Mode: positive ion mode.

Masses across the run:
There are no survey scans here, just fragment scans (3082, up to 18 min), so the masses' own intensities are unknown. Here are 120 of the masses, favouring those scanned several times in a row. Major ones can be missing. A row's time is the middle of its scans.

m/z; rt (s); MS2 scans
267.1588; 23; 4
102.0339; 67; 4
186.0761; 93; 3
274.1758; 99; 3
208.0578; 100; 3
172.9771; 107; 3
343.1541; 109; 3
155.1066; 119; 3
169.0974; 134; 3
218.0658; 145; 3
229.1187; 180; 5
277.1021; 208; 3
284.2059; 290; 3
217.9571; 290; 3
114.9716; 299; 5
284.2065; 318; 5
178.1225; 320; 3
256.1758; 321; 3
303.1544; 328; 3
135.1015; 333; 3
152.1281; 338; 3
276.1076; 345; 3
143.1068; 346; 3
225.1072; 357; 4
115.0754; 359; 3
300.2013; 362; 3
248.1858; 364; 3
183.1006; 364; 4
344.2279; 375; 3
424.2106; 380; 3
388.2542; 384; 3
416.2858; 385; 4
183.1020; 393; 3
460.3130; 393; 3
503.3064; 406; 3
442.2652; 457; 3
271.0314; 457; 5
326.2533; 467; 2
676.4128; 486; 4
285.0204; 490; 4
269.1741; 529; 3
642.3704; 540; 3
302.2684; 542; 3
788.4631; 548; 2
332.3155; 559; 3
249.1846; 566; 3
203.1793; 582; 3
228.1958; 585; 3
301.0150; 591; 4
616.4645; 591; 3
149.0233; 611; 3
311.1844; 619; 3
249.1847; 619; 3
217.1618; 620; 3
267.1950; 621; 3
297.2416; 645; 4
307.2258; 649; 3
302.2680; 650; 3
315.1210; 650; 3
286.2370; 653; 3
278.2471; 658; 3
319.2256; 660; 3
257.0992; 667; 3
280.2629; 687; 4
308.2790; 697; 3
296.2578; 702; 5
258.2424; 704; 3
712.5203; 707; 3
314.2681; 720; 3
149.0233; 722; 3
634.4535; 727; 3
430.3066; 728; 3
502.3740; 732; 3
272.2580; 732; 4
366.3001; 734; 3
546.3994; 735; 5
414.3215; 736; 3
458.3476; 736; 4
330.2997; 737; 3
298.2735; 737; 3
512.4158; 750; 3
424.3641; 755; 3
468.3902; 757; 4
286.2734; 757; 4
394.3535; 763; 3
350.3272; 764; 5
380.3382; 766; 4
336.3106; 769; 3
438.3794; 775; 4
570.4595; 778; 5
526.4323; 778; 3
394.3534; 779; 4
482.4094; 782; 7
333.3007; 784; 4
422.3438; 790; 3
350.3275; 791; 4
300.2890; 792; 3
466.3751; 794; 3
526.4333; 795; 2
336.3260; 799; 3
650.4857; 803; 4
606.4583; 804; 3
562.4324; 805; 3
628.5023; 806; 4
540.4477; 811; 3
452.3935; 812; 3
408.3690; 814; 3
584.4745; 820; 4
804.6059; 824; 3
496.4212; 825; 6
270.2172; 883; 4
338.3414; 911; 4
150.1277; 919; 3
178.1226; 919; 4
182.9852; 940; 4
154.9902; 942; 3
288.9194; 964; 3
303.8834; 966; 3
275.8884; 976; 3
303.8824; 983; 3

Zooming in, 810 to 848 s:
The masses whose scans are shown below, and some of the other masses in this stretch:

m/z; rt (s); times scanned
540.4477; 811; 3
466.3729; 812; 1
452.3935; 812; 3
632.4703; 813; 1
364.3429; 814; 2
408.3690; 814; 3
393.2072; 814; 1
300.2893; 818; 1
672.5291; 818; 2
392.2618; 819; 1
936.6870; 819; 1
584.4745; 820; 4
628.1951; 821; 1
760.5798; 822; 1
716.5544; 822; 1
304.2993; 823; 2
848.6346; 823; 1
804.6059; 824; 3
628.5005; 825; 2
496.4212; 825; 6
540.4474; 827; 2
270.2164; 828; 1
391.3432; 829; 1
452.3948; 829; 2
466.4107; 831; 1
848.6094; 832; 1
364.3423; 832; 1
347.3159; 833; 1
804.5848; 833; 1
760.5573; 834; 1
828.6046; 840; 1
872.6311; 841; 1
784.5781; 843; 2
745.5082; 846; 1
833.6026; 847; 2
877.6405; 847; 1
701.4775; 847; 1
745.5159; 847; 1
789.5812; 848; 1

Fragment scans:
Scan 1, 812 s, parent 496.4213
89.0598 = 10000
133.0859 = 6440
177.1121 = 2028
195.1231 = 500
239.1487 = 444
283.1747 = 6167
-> Ion C26H58NO7+, likely [M+NH4]+ of C26H54O7; structure open. Estimated probability 0.92.
Annotated peaks:
- m/z 195.1231 C8H19O5+
- m/z 239.1487 C10H23O6+
- m/z 283.1747 C12H27O7+

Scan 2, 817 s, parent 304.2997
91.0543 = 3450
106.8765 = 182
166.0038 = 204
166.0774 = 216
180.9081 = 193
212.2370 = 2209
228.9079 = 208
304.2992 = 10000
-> Composition C21H38N+; not identified further. Estimated probability 1.00.
Annotated peaks:
- m/z 91.0543 C7H7+
- m/z 212.2370 C14H30N+ loss of C7H8
- m/z 304.2992 precursor

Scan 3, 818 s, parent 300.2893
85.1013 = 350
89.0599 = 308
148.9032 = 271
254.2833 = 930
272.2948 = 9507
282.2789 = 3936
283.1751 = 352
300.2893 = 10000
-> Ion C18H38NO2+, likely [M+H]+ of C18H37NO2; structure open. Estimated probability 0.96.
Annotated peaks:
- m/z 254.2833 C17H36N+ loss of CH2O2
- m/z 272.2948 C17H38NO+ loss of CO
- m/z 282.2789 C18H36NO+ loss of H2O
- m/z 300.2893 precursor

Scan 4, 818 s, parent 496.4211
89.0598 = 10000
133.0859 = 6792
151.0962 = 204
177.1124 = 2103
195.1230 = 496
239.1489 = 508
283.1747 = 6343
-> Ion C26H58NO7+, likely [M+NH4]+ of C26H54O7; structure open. Estimated probability 0.92.
Annotated peaks:
- m/z 195.1230 C8H19O5+
- m/z 239.1489 C10H23O6+
- m/z 283.1747 C12H27O7+

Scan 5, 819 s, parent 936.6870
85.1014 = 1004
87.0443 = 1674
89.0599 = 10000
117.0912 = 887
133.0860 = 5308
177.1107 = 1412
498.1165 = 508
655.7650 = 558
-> [M+NH4]+ of C46H94O17; a weak lead is CCCCCCCCCCCCCCOCCOCCOCCOCCOCCOCCOCCOCCOCCOCCOCCOCCOCCOCCOCCOCCO or something close to it. Estimated probability 0.52.
Possible structures for C46H94O17 [M+NH4]+ (probability):
- 0.41 CCCCCCCCCCCCCCOCCOCCOCCOCCOCCOCCOCCOCCOCCOCCOCCOCCOCCOCCOCCOCCO
- 0.59 something else
Annotated peaks:
- m/z 85.1014 C6H13+
- m/z 87.0443 C4H7O2+
- m/z 89.0599 C4H9O2+
- m/z 117.0912 C6H13O2+
- m/z 133.0860 C6H13O3+

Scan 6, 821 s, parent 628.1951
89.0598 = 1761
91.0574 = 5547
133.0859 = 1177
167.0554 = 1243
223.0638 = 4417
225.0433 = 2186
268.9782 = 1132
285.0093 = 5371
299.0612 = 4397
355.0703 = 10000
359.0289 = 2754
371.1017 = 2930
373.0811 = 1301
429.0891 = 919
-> Likely siloxane background ion. Estimated probability 0.95.

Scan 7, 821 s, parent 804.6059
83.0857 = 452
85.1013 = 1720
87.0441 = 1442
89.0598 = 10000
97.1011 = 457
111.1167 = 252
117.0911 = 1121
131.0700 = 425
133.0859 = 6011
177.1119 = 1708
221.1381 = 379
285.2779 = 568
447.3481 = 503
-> Ion C40H86NO14+, likely [M+NH4]+ of C40H82O14; structure open. Estimated probability 0.93. Likely class: Organooxygen compounds.
Possible structures for C40H82O14 [M+NH4]+ (probability):
- 0.49 CCCCCCCCCCCCCCOCCOCCOCCOCCOCCOCCOCCOCCOCCOCCOCCOCCOCCO
- 0.51 something else
Annotated peaks:
- m/z 83.0857 C6H11+
- m/z 85.1013 C6H13+
- m/z 87.0441 C4H7O2+
- m/z 89.0598 C4H9O2+
- m/z 97.1011 C7H13+
- m/z 117.0911 C6H13O2+
- m/z 131.0700 C6H11O3+
- m/z 133.0859 C6H13O3+
- m/z 177.1119 C8H17O4+
- m/z 285.2779 C18H37O2+

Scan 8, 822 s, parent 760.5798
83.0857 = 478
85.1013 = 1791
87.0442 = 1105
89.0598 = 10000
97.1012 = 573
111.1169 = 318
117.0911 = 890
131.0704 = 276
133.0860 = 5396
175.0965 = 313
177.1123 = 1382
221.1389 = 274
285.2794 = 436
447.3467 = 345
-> Ion C38H82NO13+, likely [M+NH4]+ of C38H78O13; structure open. Estimated probability 0.97.
Annotated peaks:
- m/z 83.0857 C6H11+
- m/z 85.1013 C6H13+
- m/z 87.0442 C4H7O2+
- m/z 89.0598 C4H9O2+
- m/z 97.1012 C7H13+
- m/z 117.0911 C6H13O2+
- m/z 133.0860 C6H13O3+
- m/z 177.1123 C8H17O4+
- m/z 285.2794 C18H37O2+

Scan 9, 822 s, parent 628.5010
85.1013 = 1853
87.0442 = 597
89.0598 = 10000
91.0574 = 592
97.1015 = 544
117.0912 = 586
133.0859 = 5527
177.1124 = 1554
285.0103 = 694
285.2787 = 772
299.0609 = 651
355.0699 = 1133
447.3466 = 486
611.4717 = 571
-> [M+NH4]+ of C32H66O10; a weak lead is CCCCCCCCCCCCCCOCCOCCOCCOCCOCCOCCOCCOCCOCCO or something close to it. Estimated probability 0.61. Likely class: Organooxygen compounds.
Annotated peaks:
- m/z 85.1013 C6H13+
- m/z 87.0442 C4H7O2+
- m/z 89.0598 C4H9O2+
- m/z 97.1015 C7H13+
- m/z 117.0912 C6H13O2+
- m/z 133.0859 C6H13O3+
- m/z 177.1124 C8H17O4+
- m/z 285.2787 C18H37O2+
- m/z 611.4717 C32H67O10+ loss of NH3

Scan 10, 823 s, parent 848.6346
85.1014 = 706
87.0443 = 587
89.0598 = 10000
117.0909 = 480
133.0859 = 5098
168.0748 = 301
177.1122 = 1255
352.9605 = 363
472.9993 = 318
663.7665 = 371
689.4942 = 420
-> Ion C42H90NO15+, likely [M+NH4]+ of C42H86O15; structure open. Estimated probability 0.79. Likely class: Organooxygen compounds.
Possible structures for C42H86O15 [M+NH4]+ (probability):
- 0.47 CCCCCCCCCCCCCCOCCOCCOCCOCCOCCOCCOCCOCCOCCOCCOCCOCCOCCOCCO
- 0.53 something else
Annotated peaks:
- m/z 85.1014 C6H13+
- m/z 87.0443 C4H7O2+
- m/z 89.0598 C4H9O2+
- m/z 117.0909 C6H13O2+
- m/z 133.0859 C6H13O3+
- m/z 177.1122 C8H17O4+

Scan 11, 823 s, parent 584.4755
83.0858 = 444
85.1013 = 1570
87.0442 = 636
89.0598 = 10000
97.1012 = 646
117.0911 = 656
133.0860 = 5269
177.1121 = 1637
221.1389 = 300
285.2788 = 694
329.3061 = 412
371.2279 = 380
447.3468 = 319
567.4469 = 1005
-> [M+NH4]+ of C30H62O9; a weak lead is CCCCCCCCCCCCCCOCCOCCOCCOCCOCCOCCOCCOCCO or something close to it. Estimated probability 0.65.
Annotated peaks:
- m/z 83.0858 C6H11+
- m/z 85.1013 C6H13+
- m/z 87.0442 C4H7O2+
- m/z 89.0598 C4H9O2+
- m/z 97.1012 C7H13+
- m/z 117.0911 C6H13O2+
- m/z 133.0860 C6H13O3+
- m/z 177.1121 C8H17O4+
- m/z 285.2788 C18H37O2+
- m/z 567.4469 C30H63O9+ loss of NH3

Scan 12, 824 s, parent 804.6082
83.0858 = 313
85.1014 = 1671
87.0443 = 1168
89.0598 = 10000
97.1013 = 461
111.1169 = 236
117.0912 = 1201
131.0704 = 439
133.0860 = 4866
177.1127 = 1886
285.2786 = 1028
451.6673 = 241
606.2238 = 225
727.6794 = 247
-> Ion C40H86NO14+, likely [M+NH4]+ of C40H82O14; structure open. Estimated probability 0.93.
Possible structures for C40H82O14 [M+NH4]+ (probability):
- 0.49 CCCCCCCCCCCCCCOCCOCCOCCOCCOCCOCCOCCOCCOCCOCCOCCOCCOCCO
- 0.51 something else
Annotated peaks:
- m/z 85.1014 C6H13+
- m/z 87.0443 C4H7O2+
- m/z 89.0598 C4H9O2+
- m/z 97.1013 C7H13+
- m/z 117.0912 C6H13O2+
- m/z 131.0704 C6H11O3+
- m/z 133.0860 C6H13O3+
- m/z 177.1127 C8H17O4+
- m/z 285.2786 C18H37O2+

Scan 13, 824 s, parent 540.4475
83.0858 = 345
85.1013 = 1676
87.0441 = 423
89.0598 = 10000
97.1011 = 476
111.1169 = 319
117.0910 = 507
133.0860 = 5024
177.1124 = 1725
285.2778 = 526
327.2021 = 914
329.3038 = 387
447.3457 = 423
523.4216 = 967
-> [M+NH4]+ of C28H58O8; a weak lead is CCCCCCCCCCCCCCOCCOCCOCCOCCOCCOCCOCCO or something close to it. Estimated probability 0.52.
Annotated peaks:
- m/z 85.1013 C6H13+
- m/z 87.0441 C4H7O2+
- m/z 97.1011 C7H13+
- m/z 117.0910 C6H13O2+
- m/z 285.2778 C18H37O2+
- m/z 327.2021 C14H31O8+
- m/z 523.4216 C28H59O8+ loss of NH3

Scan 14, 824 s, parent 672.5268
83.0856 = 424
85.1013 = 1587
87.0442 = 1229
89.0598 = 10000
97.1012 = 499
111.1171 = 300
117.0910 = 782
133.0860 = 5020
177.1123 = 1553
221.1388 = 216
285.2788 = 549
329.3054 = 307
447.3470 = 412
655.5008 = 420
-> Ion C34H74NO11+, likely [M+NH4]+ of C34H70O11; structure open. Estimated probability 0.89.
Possible structures for C34H70O11 [M+NH4]+ (probability):
- 0.28 CCCCCCCCCCCCCCOCCOCCOCCOCCOCCOCCOCCOCCOCCOCCO
- 0.05 CCCCCCCCCCCCC(C)OCCOCCOCCOCCOCCOCCOCCOCCOCCOCCO (in silico)
- 0.67 something else
Annotated peaks:
- m/z 83.0856 C6H11+
- m/z 85.1013 C6H13+
- m/z 87.0442 C4H7O2+
- m/z 89.0598 C4H9O2+
- m/z 97.1012 C7H13+
- m/z 117.0910 C6H13O2+
- m/z 133.0860 C6H13O3+
- m/z 177.1123 C8H17O4+
- m/z 285.2788 C18H37O2+
- m/z 655.5008 C34H71O11+ loss of NH3

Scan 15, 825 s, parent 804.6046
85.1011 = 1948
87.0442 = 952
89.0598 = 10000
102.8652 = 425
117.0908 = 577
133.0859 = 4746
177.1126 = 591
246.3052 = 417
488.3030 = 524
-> Ion C40H86NO14+, likely [M+NH4]+ of C40H82O14; structure open. Estimated probability 0.92.
Possible structures for C40H82O14 [M+NH4]+ (probability):
- 0.49 CCCCCCCCCCCCCCOCCOCCOCCOCCOCCOCCOCCOCCOCCOCCOCCOCCOCCO
- 0.51 something else
Annotated peaks:
- m/z 85.1011 C6H13+
- m/z 87.0442 C4H7O2+
- m/z 89.0598 C4H9O2+
- m/z 117.0908 C6H13O2+
- m/z 133.0859 C6H13O3+
- m/z 177.1126 C8H17O4+

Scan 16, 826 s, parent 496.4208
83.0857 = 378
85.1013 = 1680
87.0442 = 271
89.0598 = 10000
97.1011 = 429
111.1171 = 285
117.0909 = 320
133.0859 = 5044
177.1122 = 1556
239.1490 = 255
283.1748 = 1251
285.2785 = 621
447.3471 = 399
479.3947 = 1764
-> [M+NH4]+ of C26H54O7; a weak lead is 3,6,9,12,15,18-Hexaoxadotriacontan-1-ol, CCCCCCCCCCCCCCOCCOCCOCCOCCOCCOCCO or something close to it. Estimated probability 0.59.
Annotated peaks:
- m/z 85.1013 C6H13+
- m/z 97.1011 C7H13+
- m/z 283.1748 C12H27O7+
- m/z 479.3947 C26H55O7+ loss of NH3

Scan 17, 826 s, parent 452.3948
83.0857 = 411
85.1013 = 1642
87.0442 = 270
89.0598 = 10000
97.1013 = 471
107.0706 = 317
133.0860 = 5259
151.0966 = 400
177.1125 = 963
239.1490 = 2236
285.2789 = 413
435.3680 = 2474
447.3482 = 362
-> [M+NH4]+ of C24H50O6; a weak lead is CCCCCCCCCCCCCCOCCOCCOCCOCCOCCO or something close to it. Estimated probability 0.55.
Annotated peaks:
- m/z 83.0857 C6H11+
- m/z 85.1013 C6H13+
- m/z 97.1013 C7H13+
- m/z 239.1490 C10H23O6+
- m/z 435.3680 C24H51O6+ loss of NH3

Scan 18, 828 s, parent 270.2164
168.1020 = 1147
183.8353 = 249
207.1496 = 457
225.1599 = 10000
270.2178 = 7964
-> Ion C14H28N3O2+, likely [M+H]+ of C14H27N3O2; structure open. A better scan would help confirm this. Estimated probability 0.78.
Annotated peaks:
- m/z 168.1020 C9H14NO2+
- m/z 207.1496 C12H19N2O+
- m/z 225.1599 C12H21N2O2+ loss of C2H7N
- m/z 270.2178 precursor

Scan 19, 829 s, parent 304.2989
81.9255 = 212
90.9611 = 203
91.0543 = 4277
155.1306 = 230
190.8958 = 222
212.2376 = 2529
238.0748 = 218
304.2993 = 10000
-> Composition C21H38N+; not identified further. Estimated probability 1.00.
Annotated peaks:
- m/z 91.0543 C7H7+
- m/z 212.2376 C14H30N+ loss of C7H8
- m/z 304.2993 precursor

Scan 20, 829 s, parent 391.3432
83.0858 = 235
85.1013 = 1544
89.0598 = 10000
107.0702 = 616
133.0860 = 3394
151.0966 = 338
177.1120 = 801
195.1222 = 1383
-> Likely 2-[2-[2-(2-tetradecoxyethoxy)ethoxy]ethoxy]ethanol, CCCCCCCCCCCCCCOCCOCCOCCOCCO or a close isomer (C22H46O5, [M+H]+). Estimated probability 0.71.
Annotated peaks:
- m/z 85.1013 C6H13+
- m/z 107.0702 C4H11O3+
- m/z 195.1222 C8H19O5+

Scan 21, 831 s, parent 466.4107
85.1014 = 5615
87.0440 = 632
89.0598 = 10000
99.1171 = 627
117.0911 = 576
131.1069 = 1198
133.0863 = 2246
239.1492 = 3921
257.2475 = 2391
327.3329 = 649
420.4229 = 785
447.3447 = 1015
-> Ion C25H56NO6+, likely [M+NH4]+ of C25H52O6; structure open. Estimated probability 0.91. Likely class: Organooxygen compounds.
Possible structures for C25H52O6 [M+NH4]+ (probability):
- 0.11 CCCCCCCCCCCCOCCOCCOCC(C)OCC(C)OCC(C)O (in silico)
- 0.06 CCCCCCCCCCCCOCC(C)OCC(C)OCC(C)OCCOCCO
- 0.83 something else
Annotated peaks:
- m/z 85.1014 C6H13+
- m/z 87.0440 C4H7O2+
- m/z 99.1171 C7H15+
- m/z 117.0911 C6H13O2+
- m/z 131.1069 C7H15O2+
- m/z 239.1492 C10H23O6+

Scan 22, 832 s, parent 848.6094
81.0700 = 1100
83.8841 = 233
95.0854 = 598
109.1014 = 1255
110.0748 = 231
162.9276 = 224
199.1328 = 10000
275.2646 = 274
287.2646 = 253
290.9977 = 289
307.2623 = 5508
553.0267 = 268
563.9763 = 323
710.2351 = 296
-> Low-mass fragments fit 109.1014 C8H13+, 95.0854 C7H11+, 81.0700 C6H9+.

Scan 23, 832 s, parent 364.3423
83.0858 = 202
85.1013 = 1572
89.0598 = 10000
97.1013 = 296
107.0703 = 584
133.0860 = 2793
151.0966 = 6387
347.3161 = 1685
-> [M+NH4]+ of C20H42O4; a weak lead is 2-[2-(2-tetradecoxyethoxy)ethoxy]ethanol, CCCCCCCCCCCCCCOCCOCCOCCO or something close to it. Estimated probability 0.61.
Annotated peaks:
- m/z 85.1013 C6H13+
- m/z 107.0703 C4H11O3+
- m/z 151.0966 C6H15O4+
- m/z 347.3161 C20H43O4+ loss of NH3

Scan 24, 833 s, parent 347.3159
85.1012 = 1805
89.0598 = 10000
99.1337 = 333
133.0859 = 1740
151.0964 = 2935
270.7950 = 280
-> Elutes with scan 23, and together they fit one molecule, C20H42O4, as [M+NH4]+ there and [M+H]+ here. Likely 2-[2-(2-tetradecoxyethoxy)ethoxy]ethanol, CCCCCCCCCCCCCCOCCOCCOCCO or a close isomer (C20H42O4, [M+H]+). Estimated probability 0.72.
Annotated peaks:
- m/z 85.1012 C6H13+
- m/z 151.0964 C6H15O4+

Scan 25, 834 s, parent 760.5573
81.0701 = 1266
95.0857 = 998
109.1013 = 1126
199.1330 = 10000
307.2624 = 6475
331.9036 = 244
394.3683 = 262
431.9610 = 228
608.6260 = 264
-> Low-mass fragments fit 109.1013 C8H13+, 95.0857 C7H11+, 81.0701 C6H9+.

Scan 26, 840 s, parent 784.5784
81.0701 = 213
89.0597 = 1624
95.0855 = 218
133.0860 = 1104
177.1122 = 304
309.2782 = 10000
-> Ion C40H82NO13+, likely [M+NH4]+ of C40H78O13; structure open. Estimated probability 0.98.
Possible structures for C40H78O13 [M+NH4]+ (probability):
- 0.20 CCCCCCCCC=CCCCCCCCC(=O)OCCOCCOCCOCCOCCOCCOCCOCCOCCOCCOCCO (in silico)
- 0.80 something else
Annotated peaks:
- m/z 89.0597 C4H9O2+
- m/z 133.0860 C6H13O3+
- m/z 309.2782 C20H37O2+

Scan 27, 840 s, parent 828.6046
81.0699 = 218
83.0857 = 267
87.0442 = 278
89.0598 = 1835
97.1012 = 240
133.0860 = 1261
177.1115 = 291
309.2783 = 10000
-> [M+NH4]+ of C42H82O14; a weak lead is CCCCCCCCC=CCCCCCCCC(=O)OCCOCCOCCOCCOCCOCCOCCOCCOCCOCCOCCOCCO or something close to it. Estimated probability 0.68.
Annotated peaks:
- m/z 89.0598 C4H9O2+
- m/z 133.0860 C6H13O3+
- m/z 309.2783 C20H37O2+

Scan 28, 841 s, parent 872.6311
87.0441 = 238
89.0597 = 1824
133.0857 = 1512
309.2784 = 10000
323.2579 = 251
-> Ion C44H90NO15+, likely [M+NH4]+ of C44H86O15; structure open. Estimated probability 0.92.
Possible structures for C44H86O15 [M+NH4]+ (probability):
- 0.20 CCCCCCCCC=CCCCCCCCC(=O)OCCOCCOCCOCCOCCOCCOCCOCCOCCOCCOCCOCCOCCO (in silico)
- 0.80 something else
Annotated peaks:
- m/z 89.0597 C4H9O2+
- m/z 133.0857 C6H13O3+
- m/z 309.2784 C20H37O2+

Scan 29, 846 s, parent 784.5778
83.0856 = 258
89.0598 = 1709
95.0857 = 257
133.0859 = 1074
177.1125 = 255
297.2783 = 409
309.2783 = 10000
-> Ion C40H82NO13+, likely [M+NH4]+ of C40H78O13; structure open. Estimated probability 0.97.
Possible structures for C40H78O13 [M+NH4]+ (probability):
- 0.20 CCCCCCCCC=CCCCCCCCC(=O)OCCOCCOCCOCCOCCOCCOCCOCCOCCOCCOCCO (in silico)
- 0.80 something else
Annotated peaks:
- m/z 89.0598 C4H9O2+
- m/z 133.0859 C6H13O3+
- m/z 297.2783 C19H37O2+
- m/z 309.2783 C20H37O2+

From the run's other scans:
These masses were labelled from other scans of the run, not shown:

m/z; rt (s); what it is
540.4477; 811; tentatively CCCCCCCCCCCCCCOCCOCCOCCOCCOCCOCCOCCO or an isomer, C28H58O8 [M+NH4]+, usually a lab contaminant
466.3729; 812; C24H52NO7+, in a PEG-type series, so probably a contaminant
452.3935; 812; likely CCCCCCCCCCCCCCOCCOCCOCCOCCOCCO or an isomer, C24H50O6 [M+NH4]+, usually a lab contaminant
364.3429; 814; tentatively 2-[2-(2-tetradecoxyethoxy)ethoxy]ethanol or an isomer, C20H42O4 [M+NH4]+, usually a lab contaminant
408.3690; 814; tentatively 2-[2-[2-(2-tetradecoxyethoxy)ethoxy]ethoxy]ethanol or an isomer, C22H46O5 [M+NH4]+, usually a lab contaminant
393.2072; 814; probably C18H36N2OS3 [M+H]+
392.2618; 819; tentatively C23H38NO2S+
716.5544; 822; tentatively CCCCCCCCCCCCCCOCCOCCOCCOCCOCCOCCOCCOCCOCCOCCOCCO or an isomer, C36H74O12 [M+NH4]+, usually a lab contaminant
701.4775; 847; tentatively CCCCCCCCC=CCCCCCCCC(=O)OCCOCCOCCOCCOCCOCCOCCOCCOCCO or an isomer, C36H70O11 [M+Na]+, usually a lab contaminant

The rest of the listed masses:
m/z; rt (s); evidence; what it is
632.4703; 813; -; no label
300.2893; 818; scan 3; probably C18H37NO2 [M+H]+
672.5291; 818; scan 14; probably C34H70O11 [M+NH4]+, in a PEG-type series, so probably a contaminant
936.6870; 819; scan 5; tentatively CCCCCCCCCCCCCCOCCOCCOCCOCCOCCOCCOCCOCCOCCOCCOCCOCCOCCOCCOCCOCCO or an isomer, C46H94O17 [M+NH4]+, usually a lab contaminant
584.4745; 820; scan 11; tentatively CCCCCCCCCCCCCCOCCOCCOCCOCCOCCOCCOCCOCCO or an isomer, C30H62O9 [M+NH4]+, usually a lab contaminant
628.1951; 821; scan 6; probably a siloxane background ion
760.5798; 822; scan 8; probably C38H78O13 [M+NH4]+, in a PEG-type series, so probably a contaminant
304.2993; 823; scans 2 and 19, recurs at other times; C21H38N+ (perhaps background, or a peak's tail)
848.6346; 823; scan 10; probably C42H86O15 [M+NH4]+, in a PEG-type series, so probably a contaminant
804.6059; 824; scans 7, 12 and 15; probably C40H82O14 [M+NH4]+, in a PEG-type series, so probably a contaminant
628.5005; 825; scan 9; tentatively CCCCCCCCCCCCCCOCCOCCOCCOCCOCCOCCOCCOCCOCCO or an isomer, C32H66O10 [M+NH4]+, usually a lab contaminant
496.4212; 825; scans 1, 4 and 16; tentatively 3,6,9,12,15,18-Hexaoxadotriacontan-1-ol or an isomer, C26H54O7 [M+NH4]+, usually a lab contaminant
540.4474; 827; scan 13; tentatively CCCCCCCCCCCCCCOCCOCCOCCOCCOCCOCCOCCO or an isomer, C28H58O8 [M+NH4]+, usually a lab contaminant
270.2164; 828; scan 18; probably C14H27N3O2 [M+H]+
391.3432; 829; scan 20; likely 2-[2-[2-(2-tetradecoxyethoxy)ethoxy]ethoxy]ethanol or an isomer, C22H46O5 [M+H]+, usually a lab contaminant
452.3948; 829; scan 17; tentatively CCCCCCCCCCCCCCOCCOCCOCCOCCOCCO or an isomer, C24H50O6 [M+NH4]+, usually a lab contaminant
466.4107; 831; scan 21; probably C25H52O6 [M+NH4]+, in a PEG-type series, so probably a contaminant
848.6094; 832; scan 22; no label
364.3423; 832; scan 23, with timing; probably [M+NH4]+ of the molecule that gives 347.3159 (likely 2-[2-(2-tetradecoxyethoxy)ethoxy]ethanol or an isomer), usually a lab contaminant
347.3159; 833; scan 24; likely 2-[2-(2-tetradecoxyethoxy)ethoxy]ethanol or an isomer, C20H42O4 [M+H]+, usually a lab contaminant
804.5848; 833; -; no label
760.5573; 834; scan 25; no label
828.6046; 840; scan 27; tentatively CCCCCCCCC=CCCCCCCCC(=O)OCCOCCOCCOCCOCCOCCOCCOCCOCCOCCOCCOCCO or an isomer, C42H82O14 [M+NH4]+, usually a lab contaminant
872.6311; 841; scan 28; probably C44H86O15 [M+NH4]+
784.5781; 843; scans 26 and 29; probably C40H78O13 [M+NH4]+
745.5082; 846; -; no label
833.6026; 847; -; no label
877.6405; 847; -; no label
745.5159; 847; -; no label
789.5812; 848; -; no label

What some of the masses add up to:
- At 833 s, 2 masses probably come from one molecule, likely 2-[2-(2-tetradecoxyethoxy)ethoxy]ethanol or an isomer (C20H42O4), usually a lab contaminant: 347.3159 [M+H]+ and 364.3423 [M+NH4]+.